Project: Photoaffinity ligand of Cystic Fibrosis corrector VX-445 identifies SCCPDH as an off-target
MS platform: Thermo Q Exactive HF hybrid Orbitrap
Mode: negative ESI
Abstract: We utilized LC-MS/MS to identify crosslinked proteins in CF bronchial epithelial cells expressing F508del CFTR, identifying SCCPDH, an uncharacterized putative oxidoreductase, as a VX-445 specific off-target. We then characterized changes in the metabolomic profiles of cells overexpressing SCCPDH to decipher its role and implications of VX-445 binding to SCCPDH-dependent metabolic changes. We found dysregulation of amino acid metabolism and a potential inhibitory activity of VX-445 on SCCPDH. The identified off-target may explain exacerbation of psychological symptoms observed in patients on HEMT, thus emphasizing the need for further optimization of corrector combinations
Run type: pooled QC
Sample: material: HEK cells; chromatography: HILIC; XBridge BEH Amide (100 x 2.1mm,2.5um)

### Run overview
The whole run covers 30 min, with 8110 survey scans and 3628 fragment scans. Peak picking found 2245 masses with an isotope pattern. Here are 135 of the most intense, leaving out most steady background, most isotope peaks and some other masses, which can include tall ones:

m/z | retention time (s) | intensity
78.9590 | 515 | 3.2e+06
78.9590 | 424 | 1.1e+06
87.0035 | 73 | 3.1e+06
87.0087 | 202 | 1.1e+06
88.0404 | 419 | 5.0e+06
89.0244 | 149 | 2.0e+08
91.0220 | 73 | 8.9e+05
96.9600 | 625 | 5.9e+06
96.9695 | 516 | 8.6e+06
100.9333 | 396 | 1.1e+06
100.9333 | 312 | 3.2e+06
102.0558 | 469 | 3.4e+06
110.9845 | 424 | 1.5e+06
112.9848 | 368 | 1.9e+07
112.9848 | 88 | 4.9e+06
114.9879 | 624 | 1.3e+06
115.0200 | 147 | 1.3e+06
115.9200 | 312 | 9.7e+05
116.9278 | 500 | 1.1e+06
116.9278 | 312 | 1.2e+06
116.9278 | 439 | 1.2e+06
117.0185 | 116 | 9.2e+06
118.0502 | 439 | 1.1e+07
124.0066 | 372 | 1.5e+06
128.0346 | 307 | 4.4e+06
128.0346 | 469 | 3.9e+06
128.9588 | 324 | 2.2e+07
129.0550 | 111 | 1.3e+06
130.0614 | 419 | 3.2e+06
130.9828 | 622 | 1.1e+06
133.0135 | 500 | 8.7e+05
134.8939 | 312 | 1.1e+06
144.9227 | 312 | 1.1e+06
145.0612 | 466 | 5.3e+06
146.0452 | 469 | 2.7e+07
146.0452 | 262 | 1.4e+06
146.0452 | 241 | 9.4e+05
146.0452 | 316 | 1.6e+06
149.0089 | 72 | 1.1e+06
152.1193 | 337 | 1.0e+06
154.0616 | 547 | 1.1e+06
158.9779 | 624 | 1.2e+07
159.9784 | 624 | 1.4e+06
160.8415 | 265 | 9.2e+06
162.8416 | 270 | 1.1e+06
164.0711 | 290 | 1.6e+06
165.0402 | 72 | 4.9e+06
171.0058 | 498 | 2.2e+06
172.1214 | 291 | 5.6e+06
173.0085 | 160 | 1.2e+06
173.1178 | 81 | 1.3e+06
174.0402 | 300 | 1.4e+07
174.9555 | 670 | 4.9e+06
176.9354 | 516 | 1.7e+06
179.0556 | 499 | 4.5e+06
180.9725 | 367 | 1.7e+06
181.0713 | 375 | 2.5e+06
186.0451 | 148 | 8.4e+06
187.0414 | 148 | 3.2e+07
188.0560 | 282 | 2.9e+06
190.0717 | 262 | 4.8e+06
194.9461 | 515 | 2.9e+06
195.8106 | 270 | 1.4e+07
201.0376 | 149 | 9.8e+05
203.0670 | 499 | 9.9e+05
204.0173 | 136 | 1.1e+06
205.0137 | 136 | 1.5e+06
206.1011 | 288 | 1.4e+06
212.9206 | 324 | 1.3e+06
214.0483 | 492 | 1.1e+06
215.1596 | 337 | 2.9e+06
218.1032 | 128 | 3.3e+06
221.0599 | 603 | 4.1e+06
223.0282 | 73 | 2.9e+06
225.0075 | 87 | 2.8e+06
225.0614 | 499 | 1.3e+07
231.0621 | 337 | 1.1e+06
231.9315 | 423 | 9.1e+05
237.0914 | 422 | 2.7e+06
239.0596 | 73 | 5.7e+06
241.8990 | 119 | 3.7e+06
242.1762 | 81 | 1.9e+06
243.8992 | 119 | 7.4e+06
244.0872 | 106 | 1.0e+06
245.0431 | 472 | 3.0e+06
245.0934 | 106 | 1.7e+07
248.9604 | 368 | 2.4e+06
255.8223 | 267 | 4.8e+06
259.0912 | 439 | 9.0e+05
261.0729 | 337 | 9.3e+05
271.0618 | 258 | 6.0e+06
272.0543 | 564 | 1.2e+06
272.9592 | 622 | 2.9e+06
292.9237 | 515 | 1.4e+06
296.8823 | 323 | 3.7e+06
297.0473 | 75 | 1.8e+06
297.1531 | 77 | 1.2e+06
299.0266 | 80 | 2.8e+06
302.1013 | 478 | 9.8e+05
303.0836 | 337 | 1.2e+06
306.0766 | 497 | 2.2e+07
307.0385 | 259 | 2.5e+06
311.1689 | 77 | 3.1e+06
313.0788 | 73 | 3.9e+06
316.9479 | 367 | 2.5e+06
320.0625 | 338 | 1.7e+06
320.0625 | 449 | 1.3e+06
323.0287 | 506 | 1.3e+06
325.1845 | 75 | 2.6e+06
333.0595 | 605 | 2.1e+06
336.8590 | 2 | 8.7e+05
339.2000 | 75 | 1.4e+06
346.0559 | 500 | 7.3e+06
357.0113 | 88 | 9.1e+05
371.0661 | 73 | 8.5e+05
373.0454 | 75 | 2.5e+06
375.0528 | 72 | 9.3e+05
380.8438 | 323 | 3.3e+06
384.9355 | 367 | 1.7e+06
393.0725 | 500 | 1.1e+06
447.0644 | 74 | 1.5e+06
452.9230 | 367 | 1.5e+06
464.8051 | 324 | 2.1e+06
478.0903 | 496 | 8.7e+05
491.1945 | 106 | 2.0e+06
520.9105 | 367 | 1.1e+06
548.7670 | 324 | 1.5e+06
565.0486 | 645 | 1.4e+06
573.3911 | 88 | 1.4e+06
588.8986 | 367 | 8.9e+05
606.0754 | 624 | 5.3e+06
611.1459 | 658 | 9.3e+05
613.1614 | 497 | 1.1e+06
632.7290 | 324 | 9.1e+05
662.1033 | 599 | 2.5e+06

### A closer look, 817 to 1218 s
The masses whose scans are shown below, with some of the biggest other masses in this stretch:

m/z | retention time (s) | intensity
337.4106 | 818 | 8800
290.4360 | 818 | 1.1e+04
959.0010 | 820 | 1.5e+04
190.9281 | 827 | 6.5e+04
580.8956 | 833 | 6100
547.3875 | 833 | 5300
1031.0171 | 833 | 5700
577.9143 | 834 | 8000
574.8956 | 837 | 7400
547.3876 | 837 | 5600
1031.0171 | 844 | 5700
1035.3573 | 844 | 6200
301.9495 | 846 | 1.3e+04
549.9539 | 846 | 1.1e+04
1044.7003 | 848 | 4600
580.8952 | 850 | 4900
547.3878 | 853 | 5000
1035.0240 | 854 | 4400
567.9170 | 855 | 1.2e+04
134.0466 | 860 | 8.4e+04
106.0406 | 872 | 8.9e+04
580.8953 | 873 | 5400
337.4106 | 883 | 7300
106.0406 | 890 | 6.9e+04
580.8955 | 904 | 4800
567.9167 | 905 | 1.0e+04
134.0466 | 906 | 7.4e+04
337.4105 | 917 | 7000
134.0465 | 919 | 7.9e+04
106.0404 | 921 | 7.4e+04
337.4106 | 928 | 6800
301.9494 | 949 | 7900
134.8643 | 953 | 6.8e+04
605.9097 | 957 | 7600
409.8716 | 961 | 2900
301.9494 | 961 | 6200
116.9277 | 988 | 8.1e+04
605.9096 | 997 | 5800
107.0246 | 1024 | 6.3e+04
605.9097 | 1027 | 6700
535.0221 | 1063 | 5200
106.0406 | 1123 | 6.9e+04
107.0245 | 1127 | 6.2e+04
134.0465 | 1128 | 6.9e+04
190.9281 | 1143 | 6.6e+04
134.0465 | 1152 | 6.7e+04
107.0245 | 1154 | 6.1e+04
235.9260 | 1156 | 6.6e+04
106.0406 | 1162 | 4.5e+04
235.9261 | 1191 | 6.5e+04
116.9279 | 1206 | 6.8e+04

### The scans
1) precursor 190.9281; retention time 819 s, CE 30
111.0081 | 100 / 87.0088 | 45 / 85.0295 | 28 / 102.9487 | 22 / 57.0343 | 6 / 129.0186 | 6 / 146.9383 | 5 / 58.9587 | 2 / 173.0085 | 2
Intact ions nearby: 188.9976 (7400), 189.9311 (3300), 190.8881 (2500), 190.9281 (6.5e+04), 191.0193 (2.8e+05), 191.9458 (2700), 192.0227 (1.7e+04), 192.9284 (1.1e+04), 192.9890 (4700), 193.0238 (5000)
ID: Reads as inorganic or metal-containing ion. Confidence 0.80. The spectrum may be mixed.

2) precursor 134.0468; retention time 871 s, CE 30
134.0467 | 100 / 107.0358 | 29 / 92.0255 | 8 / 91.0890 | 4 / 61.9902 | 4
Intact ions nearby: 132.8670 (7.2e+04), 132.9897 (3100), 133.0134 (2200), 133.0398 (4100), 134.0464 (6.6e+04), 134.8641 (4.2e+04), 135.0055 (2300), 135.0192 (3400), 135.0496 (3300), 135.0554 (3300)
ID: Ion formula C5H4N5-; adduct and structure open. Confidence 1.00.
Fragment ions: 92.0255: C4H2N3- (loss of CH2N2); 107.0358: C4H3N4- (loss of HCN); 134.0467: C5H4N5- precursor

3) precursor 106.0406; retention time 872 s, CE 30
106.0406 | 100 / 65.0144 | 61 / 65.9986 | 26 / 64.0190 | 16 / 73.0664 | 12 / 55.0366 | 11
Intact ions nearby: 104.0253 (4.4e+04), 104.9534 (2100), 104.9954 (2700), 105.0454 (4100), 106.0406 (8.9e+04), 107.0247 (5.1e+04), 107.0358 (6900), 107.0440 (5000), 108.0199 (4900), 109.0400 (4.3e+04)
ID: Likely formula C5H5N3 ([M-H]-, ion C5H4N3-). Confidence 0.95.
Fragment ions: 64.0190: C4H2N- (loss of CH2N2); 65.0144: C3HN2- (loss of C2H3N); 106.0406: C5H4N3- precursor

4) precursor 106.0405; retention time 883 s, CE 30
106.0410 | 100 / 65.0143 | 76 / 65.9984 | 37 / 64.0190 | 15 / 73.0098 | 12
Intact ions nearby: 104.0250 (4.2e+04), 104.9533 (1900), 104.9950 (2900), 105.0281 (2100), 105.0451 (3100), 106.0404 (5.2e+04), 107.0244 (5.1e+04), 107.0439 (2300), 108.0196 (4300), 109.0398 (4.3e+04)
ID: Likely formula C5H5N3 ([M-H]-, ion C5H4N3-). Confidence 0.95.
Fragment ions: 64.0190: C4H2N- (loss of CH2N2); 65.0143: C3HN2- (loss of C2H3N); 106.0410: C5H4N3- precursor

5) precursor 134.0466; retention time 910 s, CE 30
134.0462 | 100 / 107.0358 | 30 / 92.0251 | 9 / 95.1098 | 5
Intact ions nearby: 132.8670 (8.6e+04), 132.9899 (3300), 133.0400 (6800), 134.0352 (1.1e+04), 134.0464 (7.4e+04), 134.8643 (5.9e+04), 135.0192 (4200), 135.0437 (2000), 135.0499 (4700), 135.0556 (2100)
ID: Ion formula C5H4N5-; adduct and structure open. Confidence 0.92.
Fragment ions: 92.0251: C4H2N3- (loss of CH2N2); 107.0358: C4H3N4- (loss of HCN); 134.0462: C5H4N5- precursor

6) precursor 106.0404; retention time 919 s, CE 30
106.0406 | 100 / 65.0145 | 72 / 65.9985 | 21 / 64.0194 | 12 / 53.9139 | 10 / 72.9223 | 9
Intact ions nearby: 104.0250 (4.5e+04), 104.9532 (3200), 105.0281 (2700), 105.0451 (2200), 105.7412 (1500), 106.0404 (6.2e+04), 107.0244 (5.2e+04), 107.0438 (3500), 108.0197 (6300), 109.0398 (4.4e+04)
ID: Likely formula C5H5N3 ([M-H]-, ion C5H4N3-). Confidence 0.94.
Fragment ions: 64.0194: C4H2N- (loss of CH2N2); 65.0145: C3HN2- (loss of C2H3N); 106.0406: C5H4N3- precursor

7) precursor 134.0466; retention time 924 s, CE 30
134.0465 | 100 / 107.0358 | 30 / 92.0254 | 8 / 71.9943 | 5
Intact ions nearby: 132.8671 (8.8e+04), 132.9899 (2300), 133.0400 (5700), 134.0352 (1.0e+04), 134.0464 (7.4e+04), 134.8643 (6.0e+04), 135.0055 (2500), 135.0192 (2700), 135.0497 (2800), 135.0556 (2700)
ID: Ion formula C5H4N5-; adduct and structure open. Confidence 0.95.
Fragment ions: 92.0254: C4H2N3- (loss of CH2N2); 107.0358: C4H3N4- (loss of HCN); 134.0465: C5H4N5- precursor

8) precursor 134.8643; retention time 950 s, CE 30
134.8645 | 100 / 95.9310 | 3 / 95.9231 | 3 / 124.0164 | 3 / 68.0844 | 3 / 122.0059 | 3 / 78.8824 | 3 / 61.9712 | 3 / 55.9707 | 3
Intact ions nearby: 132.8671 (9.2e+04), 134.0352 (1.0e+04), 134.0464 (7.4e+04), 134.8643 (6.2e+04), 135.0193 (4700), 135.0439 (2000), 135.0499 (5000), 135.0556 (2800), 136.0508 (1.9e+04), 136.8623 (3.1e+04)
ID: Reads as inorganic or metal-containing ion. Confidence 0.65.

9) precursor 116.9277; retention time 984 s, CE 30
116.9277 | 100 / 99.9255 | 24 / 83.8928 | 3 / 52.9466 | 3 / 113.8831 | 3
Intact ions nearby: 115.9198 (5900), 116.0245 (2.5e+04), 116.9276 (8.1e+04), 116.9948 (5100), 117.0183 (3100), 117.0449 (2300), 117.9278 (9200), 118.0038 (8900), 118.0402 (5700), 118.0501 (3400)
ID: Reads as inorganic or metal-containing ion. Confidence 0.65.

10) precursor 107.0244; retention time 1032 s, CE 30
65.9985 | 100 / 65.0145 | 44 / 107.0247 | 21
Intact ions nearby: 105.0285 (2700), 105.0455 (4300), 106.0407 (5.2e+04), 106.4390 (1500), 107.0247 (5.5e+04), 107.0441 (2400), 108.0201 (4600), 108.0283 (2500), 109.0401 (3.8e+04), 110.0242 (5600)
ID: Likely formula C5H4N2O ([M-H]-, ion C5H3N2O-). Confidence 0.99.
Structure candidates for C5H4N2O [M-H]-, most likely first: 3-oxopentanedinitrile, N#CCC(=O)CC#N: 0.29; other: 0.71
Fragment ions: 65.0145: C3HN2- (loss of C2H2O); 65.9985: C3NO- (loss of C2H3N); 107.0247: C5H3N2O- precursor

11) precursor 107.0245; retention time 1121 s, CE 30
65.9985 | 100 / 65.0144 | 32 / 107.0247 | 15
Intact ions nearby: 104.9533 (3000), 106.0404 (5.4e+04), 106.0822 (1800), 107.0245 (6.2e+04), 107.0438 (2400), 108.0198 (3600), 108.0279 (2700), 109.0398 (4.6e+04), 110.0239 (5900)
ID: Likely formula C5H4N2O ([M-H]-, ion C5H3N2O-). Confidence 0.99.
Structure candidates for C5H4N2O [M-H]-, most likely first: 3-oxopentanedinitrile, N#CCC(=O)CC#N: 0.29; other: 0.71
Fragment ions: 65.0144: C3HN2- (loss of C2H2O); 65.9985: C3NO- (loss of C2H3N); 107.0247: C5H3N2O- precursor

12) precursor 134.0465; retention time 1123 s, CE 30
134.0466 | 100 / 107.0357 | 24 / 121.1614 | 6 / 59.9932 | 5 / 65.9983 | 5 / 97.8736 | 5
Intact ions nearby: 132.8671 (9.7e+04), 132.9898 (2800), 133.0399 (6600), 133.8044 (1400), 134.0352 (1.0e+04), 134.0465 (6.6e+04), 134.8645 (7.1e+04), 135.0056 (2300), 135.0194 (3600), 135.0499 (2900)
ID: Best ion formula, uncertain: C5H4N5-. Confidence 0.51.
Fragment ions: 107.0357: C4H3N4- (loss of HCN); 134.0466: C5H4N5- precursor

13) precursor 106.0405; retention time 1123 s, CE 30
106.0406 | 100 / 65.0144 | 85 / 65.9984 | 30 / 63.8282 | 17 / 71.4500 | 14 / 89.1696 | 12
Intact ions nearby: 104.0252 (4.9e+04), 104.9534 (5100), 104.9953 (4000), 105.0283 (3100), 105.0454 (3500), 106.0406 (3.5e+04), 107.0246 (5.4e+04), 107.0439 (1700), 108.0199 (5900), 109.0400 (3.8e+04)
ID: Likely formula C5H5N3 ([M-H]-, ion C5H4N3-). Confidence 0.77.
Fragment ions: 65.0144: C3HN2- (loss of C2H3N); 106.0406: C5H4N3- precursor

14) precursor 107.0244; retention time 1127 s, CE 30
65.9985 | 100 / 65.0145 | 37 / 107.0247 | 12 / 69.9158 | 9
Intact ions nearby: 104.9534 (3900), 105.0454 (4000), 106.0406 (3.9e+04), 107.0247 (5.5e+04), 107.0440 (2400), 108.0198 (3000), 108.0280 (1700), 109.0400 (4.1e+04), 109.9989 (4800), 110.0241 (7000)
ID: Likely formula C5H4N2O ([M-H]-, ion C5H3N2O-). A better scan would help confirm this. Confidence 0.92.
Structure candidates for C5H4N2O [M-H]-, most likely first: 3-oxopentanedinitrile, N#CCC(=O)CC#N: 0.26; other: 0.74
Fragment ions: 65.0145: C3HN2- (loss of C2H2O); 65.9985: C3NO- (loss of C2H3N); 107.0247: C5H3N2O- precursor

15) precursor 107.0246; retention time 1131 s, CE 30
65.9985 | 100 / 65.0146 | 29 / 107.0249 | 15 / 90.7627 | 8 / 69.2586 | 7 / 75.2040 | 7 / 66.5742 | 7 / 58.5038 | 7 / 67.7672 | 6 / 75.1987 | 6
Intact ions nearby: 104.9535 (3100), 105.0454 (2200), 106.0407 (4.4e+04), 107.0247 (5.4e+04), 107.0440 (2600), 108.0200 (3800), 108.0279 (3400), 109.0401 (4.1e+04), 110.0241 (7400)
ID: Likely formula C5H4N2O ([M-H]-, ion C5H3N2O-). Confidence 0.99.
Structure candidates for C5H4N2O [M-H]-, most likely first: 3-oxopentanedinitrile, N#CCC(=O)CC#N: 0.29; other: 0.71
Fragment ions: 65.0146: C3HN2- (loss of C2H2O); 65.9985: C3NO- (loss of C2H3N); 107.0249: C5H3N2O- precursor

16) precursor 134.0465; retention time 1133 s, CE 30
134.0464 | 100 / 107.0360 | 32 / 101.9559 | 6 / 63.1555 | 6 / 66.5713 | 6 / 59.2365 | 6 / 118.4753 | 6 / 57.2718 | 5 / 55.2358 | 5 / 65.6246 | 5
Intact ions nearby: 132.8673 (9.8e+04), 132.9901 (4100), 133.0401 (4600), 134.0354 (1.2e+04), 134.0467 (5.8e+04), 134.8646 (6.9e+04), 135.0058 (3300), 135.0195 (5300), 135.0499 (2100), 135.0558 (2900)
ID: Ion formula C5H4N5-; adduct and structure open. A better scan would help confirm this.

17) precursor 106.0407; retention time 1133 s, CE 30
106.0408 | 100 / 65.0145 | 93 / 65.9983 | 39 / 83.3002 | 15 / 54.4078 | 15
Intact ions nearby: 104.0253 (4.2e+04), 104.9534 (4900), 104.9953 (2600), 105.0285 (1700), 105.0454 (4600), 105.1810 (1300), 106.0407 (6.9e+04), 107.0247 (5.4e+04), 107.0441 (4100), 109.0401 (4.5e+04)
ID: Likely formula C5H5N3 ([M-H]-, ion C5H4N3-). Confidence 0.77.
Fragment ions: 65.0145: C3HN2- (loss of C2H3N); 106.0408: C5H4N3- precursor

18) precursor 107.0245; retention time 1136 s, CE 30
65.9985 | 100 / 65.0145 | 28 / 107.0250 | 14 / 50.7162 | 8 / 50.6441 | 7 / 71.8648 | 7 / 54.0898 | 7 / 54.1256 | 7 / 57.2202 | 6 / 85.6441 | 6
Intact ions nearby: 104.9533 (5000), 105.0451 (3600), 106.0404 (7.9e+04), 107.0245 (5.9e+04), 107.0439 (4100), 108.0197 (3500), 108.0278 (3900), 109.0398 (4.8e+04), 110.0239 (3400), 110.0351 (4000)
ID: Likely formula C5H4N2O ([M-H]-, ion C5H3N2O-). Confidence 0.99.
Structure candidates for C5H4N2O [M-H]-, most likely first: 3-oxopentanedinitrile, N#CCC(=O)CC#N: 0.29; other: 0.71
Fragment ions: 65.0145: C3HN2- (loss of C2H2O); 65.9985: C3NO- (loss of C2H3N); 107.0250: C5H3N2O- precursor

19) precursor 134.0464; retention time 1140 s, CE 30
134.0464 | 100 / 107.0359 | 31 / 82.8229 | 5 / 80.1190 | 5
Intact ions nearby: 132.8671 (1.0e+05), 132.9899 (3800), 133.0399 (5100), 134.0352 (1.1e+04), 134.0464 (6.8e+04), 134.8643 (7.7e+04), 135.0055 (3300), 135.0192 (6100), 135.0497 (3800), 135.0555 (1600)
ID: Ion formula C5H4N5-; adduct and structure open. A better scan would help confirm this. Confidence 0.97.
Fragment ions: 107.0359: C4H3N4- (loss of HCN); 134.0464: C5H4N5- precursor

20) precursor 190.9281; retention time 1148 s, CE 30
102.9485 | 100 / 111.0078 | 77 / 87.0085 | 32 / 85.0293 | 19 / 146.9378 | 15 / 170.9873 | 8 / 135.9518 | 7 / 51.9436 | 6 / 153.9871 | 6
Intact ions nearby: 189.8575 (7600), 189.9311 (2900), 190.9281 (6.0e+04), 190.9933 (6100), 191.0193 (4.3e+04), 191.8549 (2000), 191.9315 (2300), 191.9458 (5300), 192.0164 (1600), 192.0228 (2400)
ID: Reads as inorganic or metal-containing ion. Confidence 0.80.

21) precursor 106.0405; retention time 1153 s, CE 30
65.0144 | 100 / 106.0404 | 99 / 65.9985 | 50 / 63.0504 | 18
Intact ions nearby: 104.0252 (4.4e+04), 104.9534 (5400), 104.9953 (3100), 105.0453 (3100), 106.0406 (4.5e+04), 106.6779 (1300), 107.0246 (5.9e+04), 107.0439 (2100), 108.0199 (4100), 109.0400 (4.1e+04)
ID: Likely formula C5H5N3 ([M-H]-, ion C5H4N3-). A better scan would help confirm this. Confidence 0.89.
Fragment ions: 65.0144: C3HN2- (loss of C2H3N); 106.0404: C5H4N3- precursor

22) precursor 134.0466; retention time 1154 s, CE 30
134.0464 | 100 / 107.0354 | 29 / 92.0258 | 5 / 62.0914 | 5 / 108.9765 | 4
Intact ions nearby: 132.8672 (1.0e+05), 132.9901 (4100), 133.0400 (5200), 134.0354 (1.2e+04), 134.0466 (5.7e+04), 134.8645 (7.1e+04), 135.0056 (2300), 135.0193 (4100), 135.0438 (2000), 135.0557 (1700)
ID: Best ion formula, uncertain: C5H4N5-. Confidence 0.55.
Fragment ions: 92.0258: C4H2N3- (loss of CH2N2); 107.0354: C4H3N4- (loss of HCN); 134.0464: C5H4N5- precursor

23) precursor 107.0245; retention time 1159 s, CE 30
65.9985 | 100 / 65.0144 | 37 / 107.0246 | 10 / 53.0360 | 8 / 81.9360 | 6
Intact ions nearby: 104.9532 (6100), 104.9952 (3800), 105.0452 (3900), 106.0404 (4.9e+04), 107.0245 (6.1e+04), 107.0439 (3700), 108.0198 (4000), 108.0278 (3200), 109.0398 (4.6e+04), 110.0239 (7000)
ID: Likely formula C5H4N2O ([M-H]-, ion C5H3N2O-). A better scan would help confirm this. Confidence 0.92.
Structure candidates for C5H4N2O [M-H]-, most likely first: 3-oxopentanedinitrile, N#CCC(=O)CC#N: 0.26; other: 0.74
Fragment ions: 65.0144: C3HN2- (loss of C2H2O); 65.9985: C3NO- (loss of C2H3N); 107.0246: C5H3N2O- precursor

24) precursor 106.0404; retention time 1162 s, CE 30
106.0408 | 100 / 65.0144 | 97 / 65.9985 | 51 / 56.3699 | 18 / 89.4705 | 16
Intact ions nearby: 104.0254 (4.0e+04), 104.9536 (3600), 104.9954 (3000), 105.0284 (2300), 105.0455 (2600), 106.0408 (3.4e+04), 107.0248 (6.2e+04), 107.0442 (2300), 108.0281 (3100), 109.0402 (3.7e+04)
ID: Likely formula C5H5N3 ([M-H]-, ion C5H4N3-). Confidence 0.77.
Fragment ions: 65.0144: C3HN2- (loss of C2H3N); 106.0408: C5H4N3- precursor

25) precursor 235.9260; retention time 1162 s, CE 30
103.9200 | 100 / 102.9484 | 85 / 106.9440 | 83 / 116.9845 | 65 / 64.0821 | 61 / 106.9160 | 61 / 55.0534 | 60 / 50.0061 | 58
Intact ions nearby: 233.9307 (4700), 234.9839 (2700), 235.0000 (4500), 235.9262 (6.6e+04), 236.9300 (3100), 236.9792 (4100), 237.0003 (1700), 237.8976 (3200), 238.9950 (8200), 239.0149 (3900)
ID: Reads as inorganic or metal-containing ion. Confidence 0.65.

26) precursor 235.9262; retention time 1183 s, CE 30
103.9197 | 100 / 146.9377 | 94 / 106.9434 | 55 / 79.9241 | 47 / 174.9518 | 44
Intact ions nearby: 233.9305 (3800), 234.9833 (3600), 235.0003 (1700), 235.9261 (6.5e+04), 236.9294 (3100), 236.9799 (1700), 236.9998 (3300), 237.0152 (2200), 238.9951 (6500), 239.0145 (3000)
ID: Reads as inorganic or metal-containing ion. Confidence 0.65.

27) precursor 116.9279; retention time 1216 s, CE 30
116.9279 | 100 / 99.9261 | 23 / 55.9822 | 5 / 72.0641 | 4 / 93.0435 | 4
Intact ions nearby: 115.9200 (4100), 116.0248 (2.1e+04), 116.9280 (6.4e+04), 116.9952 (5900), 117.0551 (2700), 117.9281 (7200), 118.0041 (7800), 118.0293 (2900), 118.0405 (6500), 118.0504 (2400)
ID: Reads as inorganic or metal-containing ion. Confidence 0.65.

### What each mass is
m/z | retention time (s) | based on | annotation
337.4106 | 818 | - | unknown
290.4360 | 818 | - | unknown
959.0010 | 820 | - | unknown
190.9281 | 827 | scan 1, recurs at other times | probably an inorganic or metal-containing ion (perhaps background, or a peak's tail)
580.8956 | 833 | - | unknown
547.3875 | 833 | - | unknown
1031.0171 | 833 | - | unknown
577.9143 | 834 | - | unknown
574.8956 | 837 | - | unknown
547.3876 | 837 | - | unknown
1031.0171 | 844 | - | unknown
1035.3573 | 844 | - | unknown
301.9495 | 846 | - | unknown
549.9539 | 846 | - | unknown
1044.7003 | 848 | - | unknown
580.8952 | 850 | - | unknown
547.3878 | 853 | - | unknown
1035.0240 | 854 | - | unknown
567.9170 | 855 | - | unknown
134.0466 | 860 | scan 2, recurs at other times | C5H4N5- (perhaps background, or a peak's tail)
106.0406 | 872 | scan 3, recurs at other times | probably C5H5N3 [M-H]- (perhaps background, or a peak's tail)
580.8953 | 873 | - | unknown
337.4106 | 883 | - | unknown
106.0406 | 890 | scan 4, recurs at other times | probably C5H5N3 [M-H]- (perhaps background, or a peak's tail)
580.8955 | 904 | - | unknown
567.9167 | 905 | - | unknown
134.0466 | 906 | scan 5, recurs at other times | C5H4N5- (perhaps background, or a peak's tail)
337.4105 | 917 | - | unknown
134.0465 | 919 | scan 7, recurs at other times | C5H4N5- (perhaps background, or a peak's tail)
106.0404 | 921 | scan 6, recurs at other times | probably C5H5N3 [M-H]- (perhaps background, or a peak's tail)
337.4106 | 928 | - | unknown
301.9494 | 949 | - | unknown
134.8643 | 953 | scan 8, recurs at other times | probably an inorganic or metal-containing ion (perhaps background, or a peak's tail)
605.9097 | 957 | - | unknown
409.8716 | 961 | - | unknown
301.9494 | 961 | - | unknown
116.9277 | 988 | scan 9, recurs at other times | probably an inorganic or metal-containing ion (perhaps background, or a peak's tail)
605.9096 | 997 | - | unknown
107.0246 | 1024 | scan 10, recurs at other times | probably C5H4N2O [M-H]- (perhaps background, or a peak's tail)
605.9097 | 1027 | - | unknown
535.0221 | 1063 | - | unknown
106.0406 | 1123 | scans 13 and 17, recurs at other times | probably C5H5N3 [M-H]- (perhaps background, or a peak's tail)
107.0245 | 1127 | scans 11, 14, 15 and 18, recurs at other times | probably C5H4N2O [M-H]- (perhaps background, or a peak's tail)
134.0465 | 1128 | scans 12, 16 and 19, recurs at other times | tentatively C5H4N5- (perhaps background, or a peak's tail)
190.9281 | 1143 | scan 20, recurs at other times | probably an inorganic or metal-containing ion (perhaps background, or a peak's tail)
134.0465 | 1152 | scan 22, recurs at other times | tentatively C5H4N5- (perhaps background, or a peak's tail)
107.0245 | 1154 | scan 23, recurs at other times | probably C5H4N2O [M-H]- (perhaps background, or a peak's tail)
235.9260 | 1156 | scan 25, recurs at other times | probably an inorganic or metal-containing ion (perhaps background, or a peak's tail)
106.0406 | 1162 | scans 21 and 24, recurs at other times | probably C5H5N3 [M-H]- (perhaps background, or a peak's tail)
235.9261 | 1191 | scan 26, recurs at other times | probably an inorganic or metal-containing ion (perhaps background, or a peak's tail)
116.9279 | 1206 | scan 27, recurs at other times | probably an inorganic or metal-containing ion (perhaps background, or a peak's tail)